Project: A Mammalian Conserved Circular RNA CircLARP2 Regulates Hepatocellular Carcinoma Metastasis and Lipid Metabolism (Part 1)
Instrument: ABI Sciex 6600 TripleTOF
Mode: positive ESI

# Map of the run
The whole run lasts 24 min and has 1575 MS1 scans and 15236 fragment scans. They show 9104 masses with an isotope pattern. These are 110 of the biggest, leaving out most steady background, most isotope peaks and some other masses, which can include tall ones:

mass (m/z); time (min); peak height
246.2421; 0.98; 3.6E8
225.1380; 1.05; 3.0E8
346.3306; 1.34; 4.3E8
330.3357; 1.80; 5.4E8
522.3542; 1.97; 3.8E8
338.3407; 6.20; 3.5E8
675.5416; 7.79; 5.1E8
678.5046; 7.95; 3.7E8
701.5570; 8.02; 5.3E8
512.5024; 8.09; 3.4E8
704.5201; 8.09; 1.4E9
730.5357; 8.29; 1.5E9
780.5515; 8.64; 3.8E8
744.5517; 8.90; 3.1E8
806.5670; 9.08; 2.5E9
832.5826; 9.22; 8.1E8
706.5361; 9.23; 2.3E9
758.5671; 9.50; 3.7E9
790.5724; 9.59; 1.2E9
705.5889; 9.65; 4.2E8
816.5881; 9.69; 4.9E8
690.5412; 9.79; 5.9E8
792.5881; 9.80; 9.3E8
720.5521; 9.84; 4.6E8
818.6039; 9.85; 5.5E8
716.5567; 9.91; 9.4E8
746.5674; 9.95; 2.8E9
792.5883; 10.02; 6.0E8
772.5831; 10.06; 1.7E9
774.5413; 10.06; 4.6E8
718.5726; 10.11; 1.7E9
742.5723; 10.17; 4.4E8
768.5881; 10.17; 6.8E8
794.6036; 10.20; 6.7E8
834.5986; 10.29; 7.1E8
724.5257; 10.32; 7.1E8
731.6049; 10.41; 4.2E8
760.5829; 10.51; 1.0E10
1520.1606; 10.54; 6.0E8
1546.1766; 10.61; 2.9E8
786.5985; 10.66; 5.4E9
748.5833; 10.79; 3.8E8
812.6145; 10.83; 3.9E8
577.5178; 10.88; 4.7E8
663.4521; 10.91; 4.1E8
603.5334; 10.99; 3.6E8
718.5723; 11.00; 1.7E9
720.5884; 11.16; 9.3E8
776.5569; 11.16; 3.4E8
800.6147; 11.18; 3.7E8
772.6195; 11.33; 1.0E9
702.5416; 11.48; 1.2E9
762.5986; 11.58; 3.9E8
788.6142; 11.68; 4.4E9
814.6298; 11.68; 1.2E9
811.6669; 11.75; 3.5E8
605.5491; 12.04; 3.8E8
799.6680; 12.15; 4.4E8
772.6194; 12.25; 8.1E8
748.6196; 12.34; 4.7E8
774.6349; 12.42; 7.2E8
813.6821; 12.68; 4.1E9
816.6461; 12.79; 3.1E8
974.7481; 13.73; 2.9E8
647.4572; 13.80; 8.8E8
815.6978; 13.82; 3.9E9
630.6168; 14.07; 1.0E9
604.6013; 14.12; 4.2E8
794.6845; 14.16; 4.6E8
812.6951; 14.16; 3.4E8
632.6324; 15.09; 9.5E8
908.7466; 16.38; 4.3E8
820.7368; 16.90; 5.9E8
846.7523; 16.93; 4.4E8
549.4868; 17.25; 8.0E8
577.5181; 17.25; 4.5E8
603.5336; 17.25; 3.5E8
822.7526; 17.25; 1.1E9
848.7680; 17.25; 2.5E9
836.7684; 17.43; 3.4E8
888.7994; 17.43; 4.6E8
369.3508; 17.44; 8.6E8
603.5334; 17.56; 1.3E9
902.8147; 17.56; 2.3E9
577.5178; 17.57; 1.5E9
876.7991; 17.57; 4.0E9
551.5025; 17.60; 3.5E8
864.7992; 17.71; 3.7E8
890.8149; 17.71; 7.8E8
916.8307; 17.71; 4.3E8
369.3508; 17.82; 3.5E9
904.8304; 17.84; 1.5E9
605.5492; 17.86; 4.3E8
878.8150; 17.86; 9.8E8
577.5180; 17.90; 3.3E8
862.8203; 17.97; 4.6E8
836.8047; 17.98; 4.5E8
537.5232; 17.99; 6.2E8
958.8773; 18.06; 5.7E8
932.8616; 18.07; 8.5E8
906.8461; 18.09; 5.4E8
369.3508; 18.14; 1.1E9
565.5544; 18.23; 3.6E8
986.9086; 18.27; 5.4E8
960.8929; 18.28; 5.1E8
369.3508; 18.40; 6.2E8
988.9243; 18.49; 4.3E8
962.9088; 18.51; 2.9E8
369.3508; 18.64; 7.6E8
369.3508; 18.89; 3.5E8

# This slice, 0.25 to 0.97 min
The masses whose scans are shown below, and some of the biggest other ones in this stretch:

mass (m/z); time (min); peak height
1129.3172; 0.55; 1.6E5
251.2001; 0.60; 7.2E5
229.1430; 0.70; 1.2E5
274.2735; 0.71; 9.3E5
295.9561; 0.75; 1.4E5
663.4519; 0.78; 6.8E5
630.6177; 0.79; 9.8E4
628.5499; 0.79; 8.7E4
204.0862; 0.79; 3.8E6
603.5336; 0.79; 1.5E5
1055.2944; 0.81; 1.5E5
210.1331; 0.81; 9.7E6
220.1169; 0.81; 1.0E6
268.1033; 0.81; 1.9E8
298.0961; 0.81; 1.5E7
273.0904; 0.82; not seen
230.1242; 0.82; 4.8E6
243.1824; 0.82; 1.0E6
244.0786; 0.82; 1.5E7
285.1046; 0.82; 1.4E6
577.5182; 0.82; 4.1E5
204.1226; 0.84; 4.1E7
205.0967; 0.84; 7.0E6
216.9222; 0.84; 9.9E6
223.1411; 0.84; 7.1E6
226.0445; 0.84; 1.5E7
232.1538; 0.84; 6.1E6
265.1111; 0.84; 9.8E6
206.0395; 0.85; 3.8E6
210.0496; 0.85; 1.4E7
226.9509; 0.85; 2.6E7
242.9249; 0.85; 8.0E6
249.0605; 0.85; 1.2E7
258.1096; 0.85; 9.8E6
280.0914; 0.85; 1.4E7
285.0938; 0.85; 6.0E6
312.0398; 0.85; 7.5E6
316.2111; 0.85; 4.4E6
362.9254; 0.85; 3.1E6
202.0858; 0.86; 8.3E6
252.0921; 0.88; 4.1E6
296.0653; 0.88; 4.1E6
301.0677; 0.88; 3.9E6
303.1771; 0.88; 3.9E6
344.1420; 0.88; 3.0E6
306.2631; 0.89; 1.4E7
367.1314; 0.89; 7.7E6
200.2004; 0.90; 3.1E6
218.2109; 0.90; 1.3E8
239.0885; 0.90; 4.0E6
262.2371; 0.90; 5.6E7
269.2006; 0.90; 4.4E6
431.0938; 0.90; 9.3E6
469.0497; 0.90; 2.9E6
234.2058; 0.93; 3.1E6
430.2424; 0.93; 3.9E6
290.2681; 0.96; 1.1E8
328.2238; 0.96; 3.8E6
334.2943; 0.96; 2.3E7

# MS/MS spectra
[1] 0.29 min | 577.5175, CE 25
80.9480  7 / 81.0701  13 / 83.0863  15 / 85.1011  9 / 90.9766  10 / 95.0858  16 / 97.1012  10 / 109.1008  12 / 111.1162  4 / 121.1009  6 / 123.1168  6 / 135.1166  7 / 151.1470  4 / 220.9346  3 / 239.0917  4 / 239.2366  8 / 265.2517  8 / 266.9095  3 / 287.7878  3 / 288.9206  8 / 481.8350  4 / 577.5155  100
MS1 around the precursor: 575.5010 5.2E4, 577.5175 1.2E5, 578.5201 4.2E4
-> By mass alone: 135.1166 C10H15+, 123.1168 C9H15+, 121.1009 C9H13+, 109.1008 C8H13+, 97.1012 C7H13+, 95.0858 C7H11+, 85.1011 C6H13+, 81.0701 C6H9+.

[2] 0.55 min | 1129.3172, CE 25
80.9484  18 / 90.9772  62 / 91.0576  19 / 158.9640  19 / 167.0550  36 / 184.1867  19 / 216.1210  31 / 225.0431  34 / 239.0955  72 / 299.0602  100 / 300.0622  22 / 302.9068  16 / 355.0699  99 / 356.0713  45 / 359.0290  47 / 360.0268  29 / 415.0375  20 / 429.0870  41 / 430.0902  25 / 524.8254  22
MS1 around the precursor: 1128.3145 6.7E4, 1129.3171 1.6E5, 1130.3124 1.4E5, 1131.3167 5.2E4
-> Likely siloxane background ion. (p = 0.95)

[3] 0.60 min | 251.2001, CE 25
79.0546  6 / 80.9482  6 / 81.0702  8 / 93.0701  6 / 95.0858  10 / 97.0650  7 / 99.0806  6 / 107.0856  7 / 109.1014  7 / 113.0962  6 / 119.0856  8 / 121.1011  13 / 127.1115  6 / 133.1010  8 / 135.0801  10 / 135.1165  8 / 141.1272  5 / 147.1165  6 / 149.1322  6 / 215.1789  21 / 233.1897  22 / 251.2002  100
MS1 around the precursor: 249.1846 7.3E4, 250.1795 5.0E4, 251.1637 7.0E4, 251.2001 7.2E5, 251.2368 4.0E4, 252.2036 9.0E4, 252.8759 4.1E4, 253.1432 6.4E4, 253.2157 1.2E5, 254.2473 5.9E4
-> Composition C16H27O2+; not identified further. (p = 1.00).
Assigned peaks:
  79.0546: C6H7+
  81.0702: C6H9+
  93.0701: C7H9+
  95.0858: C7H11+
  97.0650: C6H9O+
  99.0806: C6H11O+
  107.0856: C8H11+
  109.1014: C8H13+
  113.0962: C7H13O+
  119.0856: C9H11+
  121.1011: C9H13+
  127.1115: C8H15O+
  133.1010: C10H13+
  135.0801: C9H11O+
  135.1165: C10H15+
  141.1272: C9H17O+
  147.1165: C11H15+
  149.1322: C11H17+
  215.1789: C16H23+ (loss of 2 H2O)
  233.1897: C16H25O+ (loss of H2O)
  251.2002: precursor

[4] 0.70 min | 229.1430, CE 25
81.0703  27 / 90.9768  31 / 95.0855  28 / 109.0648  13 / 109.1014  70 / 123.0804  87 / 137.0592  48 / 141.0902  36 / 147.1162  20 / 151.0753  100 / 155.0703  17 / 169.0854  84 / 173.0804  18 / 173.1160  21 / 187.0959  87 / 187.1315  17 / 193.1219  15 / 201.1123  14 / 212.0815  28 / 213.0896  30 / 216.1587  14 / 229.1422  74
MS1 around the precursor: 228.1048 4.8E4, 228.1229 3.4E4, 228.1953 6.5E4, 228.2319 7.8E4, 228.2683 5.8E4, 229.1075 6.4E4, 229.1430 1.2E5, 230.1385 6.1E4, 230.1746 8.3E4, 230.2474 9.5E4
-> Likely formula C12H20O4 ([M+H]+, ion C12H21O4+). (p = 0.91).
Assigned peaks:
  81.0703: C6H9+
  95.0855: C7H11+
  109.0648: C7H9O+
  109.1014: C8H13+
  123.0804: C8H11O+
  141.0902: C8H13O2+ (loss of C4H8O2)
  147.1162: C11H15+
  151.0753: C9H11O2+
  155.0703: C8H11O3+ (loss of C4H10O)
  169.0854: C9H13O3+ (loss of C3H8O)
  173.0804: C8H13O4+ (loss of C4H8)
  187.0959: C9H15O4+ (loss of C3H6)
  193.1219: C12H17O2+ (loss of 2 H2O)
  201.1123: C10H17O4+ (loss of C2H4)
  229.1422: precursor

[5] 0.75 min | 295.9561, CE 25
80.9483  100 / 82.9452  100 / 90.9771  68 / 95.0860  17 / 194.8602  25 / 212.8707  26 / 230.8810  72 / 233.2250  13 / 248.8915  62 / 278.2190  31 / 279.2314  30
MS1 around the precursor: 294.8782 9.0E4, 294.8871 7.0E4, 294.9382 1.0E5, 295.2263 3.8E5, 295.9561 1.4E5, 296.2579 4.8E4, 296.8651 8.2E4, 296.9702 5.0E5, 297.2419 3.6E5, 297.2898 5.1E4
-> Likely inorganic or metal-containing ion. (p = 0.65)

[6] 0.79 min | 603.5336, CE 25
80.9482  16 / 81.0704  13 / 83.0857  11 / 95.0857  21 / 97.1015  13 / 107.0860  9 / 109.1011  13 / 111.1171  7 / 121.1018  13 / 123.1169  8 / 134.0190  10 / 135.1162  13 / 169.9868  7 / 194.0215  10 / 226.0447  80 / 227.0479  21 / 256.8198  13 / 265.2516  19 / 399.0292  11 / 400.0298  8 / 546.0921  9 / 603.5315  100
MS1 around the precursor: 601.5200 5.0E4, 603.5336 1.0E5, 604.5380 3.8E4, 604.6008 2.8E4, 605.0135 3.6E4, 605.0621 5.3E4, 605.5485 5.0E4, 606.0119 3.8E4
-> By mass alone: 123.1169 C9H15+, 121.1018 C9H13+, 111.1171 C8H15+, 109.1011 C8H13+, 107.0860 C8H11+, 97.1015 C7H13+, 95.0857 C7H11+, 83.0857 C6H11+, 81.0704 C6H9+.

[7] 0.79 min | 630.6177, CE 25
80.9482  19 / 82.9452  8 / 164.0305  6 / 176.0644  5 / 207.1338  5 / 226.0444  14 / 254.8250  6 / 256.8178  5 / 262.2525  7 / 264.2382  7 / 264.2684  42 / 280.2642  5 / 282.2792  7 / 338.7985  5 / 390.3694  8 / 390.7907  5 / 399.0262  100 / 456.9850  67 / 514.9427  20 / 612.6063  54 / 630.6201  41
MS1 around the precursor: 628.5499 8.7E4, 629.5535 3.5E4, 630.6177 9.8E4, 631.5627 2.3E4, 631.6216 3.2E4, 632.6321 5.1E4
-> Fragments are those of a ceramide. Mass fits Cer 18:1;O2/24:1, C42H81NO3, as [M+H-H2O]+.
Assigned peaks:
  262.2525: C18H32N+
  264.2684: C18H34N+
  280.2642: C18H34NO+
  282.2792: C18H36NO+
  630.6201: precursor

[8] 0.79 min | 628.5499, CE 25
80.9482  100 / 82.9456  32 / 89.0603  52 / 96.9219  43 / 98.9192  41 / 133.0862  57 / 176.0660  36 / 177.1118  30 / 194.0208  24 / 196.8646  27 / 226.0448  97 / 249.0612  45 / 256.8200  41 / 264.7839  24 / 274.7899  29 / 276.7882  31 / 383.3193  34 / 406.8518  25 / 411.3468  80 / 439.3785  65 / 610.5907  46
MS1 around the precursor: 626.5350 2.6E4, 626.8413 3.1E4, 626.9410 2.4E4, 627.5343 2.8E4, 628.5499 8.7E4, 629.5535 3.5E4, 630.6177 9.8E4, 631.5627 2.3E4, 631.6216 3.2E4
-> [M+NH4]+ of TG 34:0, C37H70O6 (rule-based lipid annotation).
Assigned peaks:
  411.3468: C25H47O4+
  439.3785: C27H51O4+

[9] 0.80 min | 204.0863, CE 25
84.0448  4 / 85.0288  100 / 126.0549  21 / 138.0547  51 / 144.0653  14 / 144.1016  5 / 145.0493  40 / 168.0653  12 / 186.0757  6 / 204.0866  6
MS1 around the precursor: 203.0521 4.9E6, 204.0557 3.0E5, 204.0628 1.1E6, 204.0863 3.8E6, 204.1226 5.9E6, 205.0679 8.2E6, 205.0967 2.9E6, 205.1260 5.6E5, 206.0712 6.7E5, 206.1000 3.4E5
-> [M+H-H2O]+ of C8H15NO6; best candidate, uncertain: N-acetylglucosamine, CC(=O)NC1C(O)OC(CO)C(O)C1O. (p = 0.55) The spectrum may be mixed.
Assigned peaks:
  84.0448: C4H6NO+
  85.0288: C4H5O2+
  126.0549: C6H8NO2+ (loss of C2H6O3)
  138.0547: C7H8NO2+
  144.0653: C6H10NO3+ (loss of C2H4O2)
  145.0493: C6H9O4+ (loss of C2H5NO)
  168.0653: C8H10NO3+ (loss of 2 H2O)
  186.0757: C8H12NO4+ (loss of H2O)
  204.0866: precursor
Ranked candidates:
  N-acetylglucosamine, CC(=O)NC1C(O)OC(CO)C(O)C1O as [M+H-H2O]+ (0.55)
  N-Acetyl-glucopyranosylamine, CC(=O)NC1OC(CO)C(O)C(O)C1O as [M+H-H2O]+ (0.09)
  CC1=NC2C(O1)OC(CO)C(O)C2O as [M+H]+ (0.03)
  other (0.33)

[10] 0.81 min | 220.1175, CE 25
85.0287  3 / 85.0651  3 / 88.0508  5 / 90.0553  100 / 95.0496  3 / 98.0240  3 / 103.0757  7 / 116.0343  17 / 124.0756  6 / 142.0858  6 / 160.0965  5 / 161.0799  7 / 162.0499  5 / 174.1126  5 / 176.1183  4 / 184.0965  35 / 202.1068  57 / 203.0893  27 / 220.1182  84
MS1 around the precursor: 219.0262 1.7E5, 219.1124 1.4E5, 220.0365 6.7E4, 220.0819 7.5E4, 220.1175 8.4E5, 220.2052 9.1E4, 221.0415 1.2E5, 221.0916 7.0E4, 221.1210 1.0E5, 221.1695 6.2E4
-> Composition C9H18NO5+; not identified further. (p = 1.00).
Assigned peaks:
  90.0553: C3H8NO2+
  103.0757: C5H11O2+
  116.0343: C4H6NO3+
  124.0756: C7H10NO+
  142.0858: C7H12NO2+ (loss of C2H6O3)
  160.0965: C7H14NO3+ (loss of C2H4O2)
  174.1126: C8H16NO3+ (loss of CH2O2)
  184.0965: C9H14NO3+ (loss of 2 H2O)
  202.1068: C9H16NO4+ (loss of H2O)
  220.1182: precursor

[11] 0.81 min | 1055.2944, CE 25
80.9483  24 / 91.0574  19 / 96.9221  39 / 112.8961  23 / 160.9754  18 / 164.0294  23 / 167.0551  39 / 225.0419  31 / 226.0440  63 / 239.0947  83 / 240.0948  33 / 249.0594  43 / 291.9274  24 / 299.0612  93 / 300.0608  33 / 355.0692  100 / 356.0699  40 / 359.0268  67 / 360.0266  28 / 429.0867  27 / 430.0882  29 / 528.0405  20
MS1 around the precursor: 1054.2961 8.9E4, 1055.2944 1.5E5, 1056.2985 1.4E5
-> Likely siloxane background ion. (p = 0.95)

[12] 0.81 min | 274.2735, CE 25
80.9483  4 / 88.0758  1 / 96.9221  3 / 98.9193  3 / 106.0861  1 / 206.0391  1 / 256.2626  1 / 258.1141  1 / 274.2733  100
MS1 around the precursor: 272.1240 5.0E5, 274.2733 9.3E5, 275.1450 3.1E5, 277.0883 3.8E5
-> Ion formula probably C16H36NO2+.

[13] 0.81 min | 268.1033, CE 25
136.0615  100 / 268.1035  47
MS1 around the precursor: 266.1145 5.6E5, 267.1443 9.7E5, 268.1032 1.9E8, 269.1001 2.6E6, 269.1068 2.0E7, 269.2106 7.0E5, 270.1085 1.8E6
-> Adenosine, Nc1ncnc2c1ncn2C1OC(CO)C(O)C1O; C10H13N5O4, [M+H]+. No standard was run. (p = 0.90).
Assigned peaks:
  136.0615: C5H6N5+ protonated adenine
  268.1035: precursor
Ranked candidates for C10H13N5O4 [M+H]+:
  Adenosine, Nc1ncnc2c1ncn2C1OC(CO)C(O)C1O (0.90)
  other (0.10)

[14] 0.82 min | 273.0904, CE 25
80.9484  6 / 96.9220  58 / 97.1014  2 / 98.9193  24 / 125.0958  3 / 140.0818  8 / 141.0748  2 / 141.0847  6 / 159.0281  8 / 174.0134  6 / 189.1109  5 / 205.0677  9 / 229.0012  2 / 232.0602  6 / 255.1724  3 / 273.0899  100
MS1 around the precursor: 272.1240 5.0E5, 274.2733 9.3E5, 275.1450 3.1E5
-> By mass alone: 125.0958 C8H13O+.

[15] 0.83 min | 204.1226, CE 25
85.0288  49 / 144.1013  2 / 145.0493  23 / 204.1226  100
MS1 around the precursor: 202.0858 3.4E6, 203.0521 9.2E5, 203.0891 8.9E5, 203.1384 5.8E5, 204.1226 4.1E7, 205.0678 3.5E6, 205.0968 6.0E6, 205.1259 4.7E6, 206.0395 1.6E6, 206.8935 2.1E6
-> Composition C9H18NO4+; not identified further. (p = 1.00). Likely class: Carboxylic acids and derivatives.
Assigned peaks:
  85.0288: C4H5O2+
  144.1013: C7H14NO2+ (loss of C2H4O2)
  145.0493: C6H9O4+ (loss of C3H9N)
  204.1226: precursor

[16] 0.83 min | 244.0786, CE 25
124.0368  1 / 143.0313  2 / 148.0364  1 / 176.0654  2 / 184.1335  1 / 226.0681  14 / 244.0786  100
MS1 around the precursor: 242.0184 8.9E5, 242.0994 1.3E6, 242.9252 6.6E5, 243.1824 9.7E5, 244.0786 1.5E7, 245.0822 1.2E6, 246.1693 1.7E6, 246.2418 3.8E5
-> Likely formula C8H15NO6 ([M+Na]+, ion C8H15NNaO6+). (p = 0.99).
Assigned peaks:
  124.0368: C4H7NNaO2+
  143.0313: C4H8NaO4+
  226.0681: C8H13NNaO5+ (loss of H2O)
  244.0786: precursor

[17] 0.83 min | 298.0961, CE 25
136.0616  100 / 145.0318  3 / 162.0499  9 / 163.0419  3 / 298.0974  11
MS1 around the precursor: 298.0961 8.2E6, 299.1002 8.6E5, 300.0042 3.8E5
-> 5'-methylthioadenosine, CSCC1OC(n2cnc3c(N)ncnc32)C(O)C1O; C11H15N5O3S, [M+H]+. No standard was run. (p = 0.95). Likely class: 5'-deoxyribonucleosides.
Assigned peaks:
  136.0616: C5H6N5+ protonated adenine
  298.0974: precursor
Ranked candidates for C11H15N5O3S [M+H]+:
  5'-methylthioadenosine, CSCC1OC(n2cnc3c(N)ncnc32)C(O)C1O (0.95)
  other (0.05)

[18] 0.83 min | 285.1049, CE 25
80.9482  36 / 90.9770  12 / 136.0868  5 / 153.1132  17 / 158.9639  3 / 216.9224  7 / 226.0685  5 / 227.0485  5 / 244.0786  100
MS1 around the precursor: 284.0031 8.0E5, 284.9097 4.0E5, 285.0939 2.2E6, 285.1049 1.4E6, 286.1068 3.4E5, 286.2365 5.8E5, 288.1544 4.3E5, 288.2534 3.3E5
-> Composition C10H18N2NaO6+; not identified further. Another ion of the same compound would help confirm this. (p = 0.95).
Assigned peaks:
  226.0685: C8H13NNaO5+ (loss of C2H5NO)
  244.0786: C8H15NNaO6+ (loss of C2H3N)

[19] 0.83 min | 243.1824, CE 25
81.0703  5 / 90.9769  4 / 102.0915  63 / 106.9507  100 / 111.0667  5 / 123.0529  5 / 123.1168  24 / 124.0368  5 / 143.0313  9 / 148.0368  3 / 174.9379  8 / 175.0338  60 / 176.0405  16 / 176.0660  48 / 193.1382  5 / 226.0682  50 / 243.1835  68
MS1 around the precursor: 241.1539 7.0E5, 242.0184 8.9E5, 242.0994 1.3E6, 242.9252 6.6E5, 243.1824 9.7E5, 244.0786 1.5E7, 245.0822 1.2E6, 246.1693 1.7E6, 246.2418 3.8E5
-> By mass alone: 123.1168 C9H15+, 111.0667 C4H7N4+, 102.0915 C5H12NO+.

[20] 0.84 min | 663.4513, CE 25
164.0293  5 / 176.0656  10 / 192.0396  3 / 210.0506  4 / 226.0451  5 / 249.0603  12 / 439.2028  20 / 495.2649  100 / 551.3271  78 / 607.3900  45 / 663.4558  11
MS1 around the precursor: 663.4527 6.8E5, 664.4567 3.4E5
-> Level 2: Tris(2,4-di-tert-butylphenyl)phosphate | C42H63O4P | [M+H]+ | CC(C)(C)c1ccc(OP(=O)(Oc2ccc(C(C)(C)C)cc2C(C)(C)C)Oc2ccc(C(C)(C)C)cc2C(C)(C)C)c(C(C)(C)C)c1.
Assigned peaks:
  439.2028: C26H32O4P+
  495.2649: C30H40O4P+
  607.3900: C38H56O4P+ (loss of C4H8)
  663.4558: precursor

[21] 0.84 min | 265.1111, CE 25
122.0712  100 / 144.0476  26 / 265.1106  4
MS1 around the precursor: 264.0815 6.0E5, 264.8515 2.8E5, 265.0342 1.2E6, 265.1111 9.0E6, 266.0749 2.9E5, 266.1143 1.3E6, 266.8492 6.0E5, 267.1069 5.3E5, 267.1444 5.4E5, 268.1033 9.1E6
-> Composition C12H17N4OS+; not identified further. (p = 1.00).
Assigned peaks:
  122.0712: C6H8N3+
  144.0476: C6H10NOS+
  265.1106: precursor

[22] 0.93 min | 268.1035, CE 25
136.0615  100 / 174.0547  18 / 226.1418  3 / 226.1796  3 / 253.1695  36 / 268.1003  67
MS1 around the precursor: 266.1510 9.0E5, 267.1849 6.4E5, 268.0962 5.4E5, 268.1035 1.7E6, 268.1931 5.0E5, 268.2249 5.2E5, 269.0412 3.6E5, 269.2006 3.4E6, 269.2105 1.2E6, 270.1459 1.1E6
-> Losses from the precursor: C5H8O4 to 136.0615. By mass alone: 136.0615 C5H6N5+.

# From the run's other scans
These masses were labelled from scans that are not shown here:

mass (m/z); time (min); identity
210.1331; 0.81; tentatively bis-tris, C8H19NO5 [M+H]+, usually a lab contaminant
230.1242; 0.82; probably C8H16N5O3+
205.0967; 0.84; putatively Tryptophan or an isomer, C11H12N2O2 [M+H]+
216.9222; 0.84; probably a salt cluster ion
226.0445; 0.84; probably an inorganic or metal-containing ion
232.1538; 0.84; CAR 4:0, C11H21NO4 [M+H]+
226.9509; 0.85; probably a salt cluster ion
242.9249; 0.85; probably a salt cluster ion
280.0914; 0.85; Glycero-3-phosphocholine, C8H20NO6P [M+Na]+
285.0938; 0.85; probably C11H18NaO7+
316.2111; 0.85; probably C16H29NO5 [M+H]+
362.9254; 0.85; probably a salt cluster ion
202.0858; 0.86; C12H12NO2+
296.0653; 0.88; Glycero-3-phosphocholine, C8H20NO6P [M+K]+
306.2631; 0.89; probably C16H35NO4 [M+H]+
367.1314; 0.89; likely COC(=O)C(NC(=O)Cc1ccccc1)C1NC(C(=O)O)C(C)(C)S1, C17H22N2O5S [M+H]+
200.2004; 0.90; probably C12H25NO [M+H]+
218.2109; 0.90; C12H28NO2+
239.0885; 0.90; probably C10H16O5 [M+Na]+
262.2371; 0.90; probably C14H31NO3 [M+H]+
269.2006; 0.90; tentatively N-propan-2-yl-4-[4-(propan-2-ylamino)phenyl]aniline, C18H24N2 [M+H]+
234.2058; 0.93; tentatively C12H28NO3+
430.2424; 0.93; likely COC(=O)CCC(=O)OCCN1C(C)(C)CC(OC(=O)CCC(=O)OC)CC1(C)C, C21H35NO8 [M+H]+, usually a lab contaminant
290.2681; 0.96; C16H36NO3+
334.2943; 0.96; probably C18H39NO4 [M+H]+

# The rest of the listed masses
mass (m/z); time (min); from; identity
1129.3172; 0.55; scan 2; probably a siloxane background ion
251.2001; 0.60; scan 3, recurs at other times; C16H27O2+ (perhaps background, or a peak's tail)
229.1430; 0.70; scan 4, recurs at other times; probably C12H20O4 [M+H]+ (perhaps background, or a peak's tail)
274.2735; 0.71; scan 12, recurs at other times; tentatively C16H36NO2+ (perhaps background, or a peak's tail)
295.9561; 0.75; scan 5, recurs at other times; probably an inorganic or metal-containing ion (perhaps background, or a peak's tail)
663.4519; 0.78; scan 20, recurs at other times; putatively Tris(2,4-di-tert-butylphenyl)phosphate, C42H63O4P [M+H]+, usually a lab contaminant (perhaps background, or a peak's tail)
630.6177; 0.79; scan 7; Cer 18:1;O2/24:1, C42H81NO3 [M+H-H2O]+
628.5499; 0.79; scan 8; TG 34:0, C37H70O6 [M+NH4]+
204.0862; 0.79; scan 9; tentatively N-acetylglucosamine, C8H15NO6 [M+H-H2O]+ (the spectrum may be mixed)
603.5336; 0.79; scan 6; unassigned
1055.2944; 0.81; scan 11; probably a siloxane background ion
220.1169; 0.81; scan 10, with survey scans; probably an isotope peak of 219.1123, and not the ion that its scan alone suggests
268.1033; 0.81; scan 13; Adenosine, C10H13N5O4 [M+H]+
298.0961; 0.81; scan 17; 5'-methylthioadenosine, C11H15N5O3S [M+H]+
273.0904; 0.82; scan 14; unassigned
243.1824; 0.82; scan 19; unassigned
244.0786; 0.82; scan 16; probably C8H15NO6 [M+Na]+
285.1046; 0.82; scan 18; probably C10H18N2NaO6+
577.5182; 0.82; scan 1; unassigned
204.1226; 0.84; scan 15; C9H18NO4+
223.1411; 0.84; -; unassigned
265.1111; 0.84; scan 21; C12H17N4OS+
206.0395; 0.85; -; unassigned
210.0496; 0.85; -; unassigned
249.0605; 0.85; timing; probably [M+2Na-H]+ of the molecule that gives 205.0967 (putatively Tryptophan or an isomer)
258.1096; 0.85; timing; probably [M+H]+ of the molecule that gives 280.0914 (Glycero-3-phosphocholine)
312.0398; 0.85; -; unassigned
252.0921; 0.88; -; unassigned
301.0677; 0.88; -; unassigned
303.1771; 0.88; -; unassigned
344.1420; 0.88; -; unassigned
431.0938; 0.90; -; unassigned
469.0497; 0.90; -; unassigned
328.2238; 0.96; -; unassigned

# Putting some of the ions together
- At 0.84 min, 2 masses probably come from one molecule, putatively Tryptophan or an isomer (C11H12N2O2): 205.0967 [M+H]+ and 249.0605 [M+2Na-H]+.
- At 0.85 min, 2 masses probably come from one molecule, Glycero-3-phosphocholine (C8H20NO6P): 280.0914 [M+Na]+ and 258.1096 [M+H]+.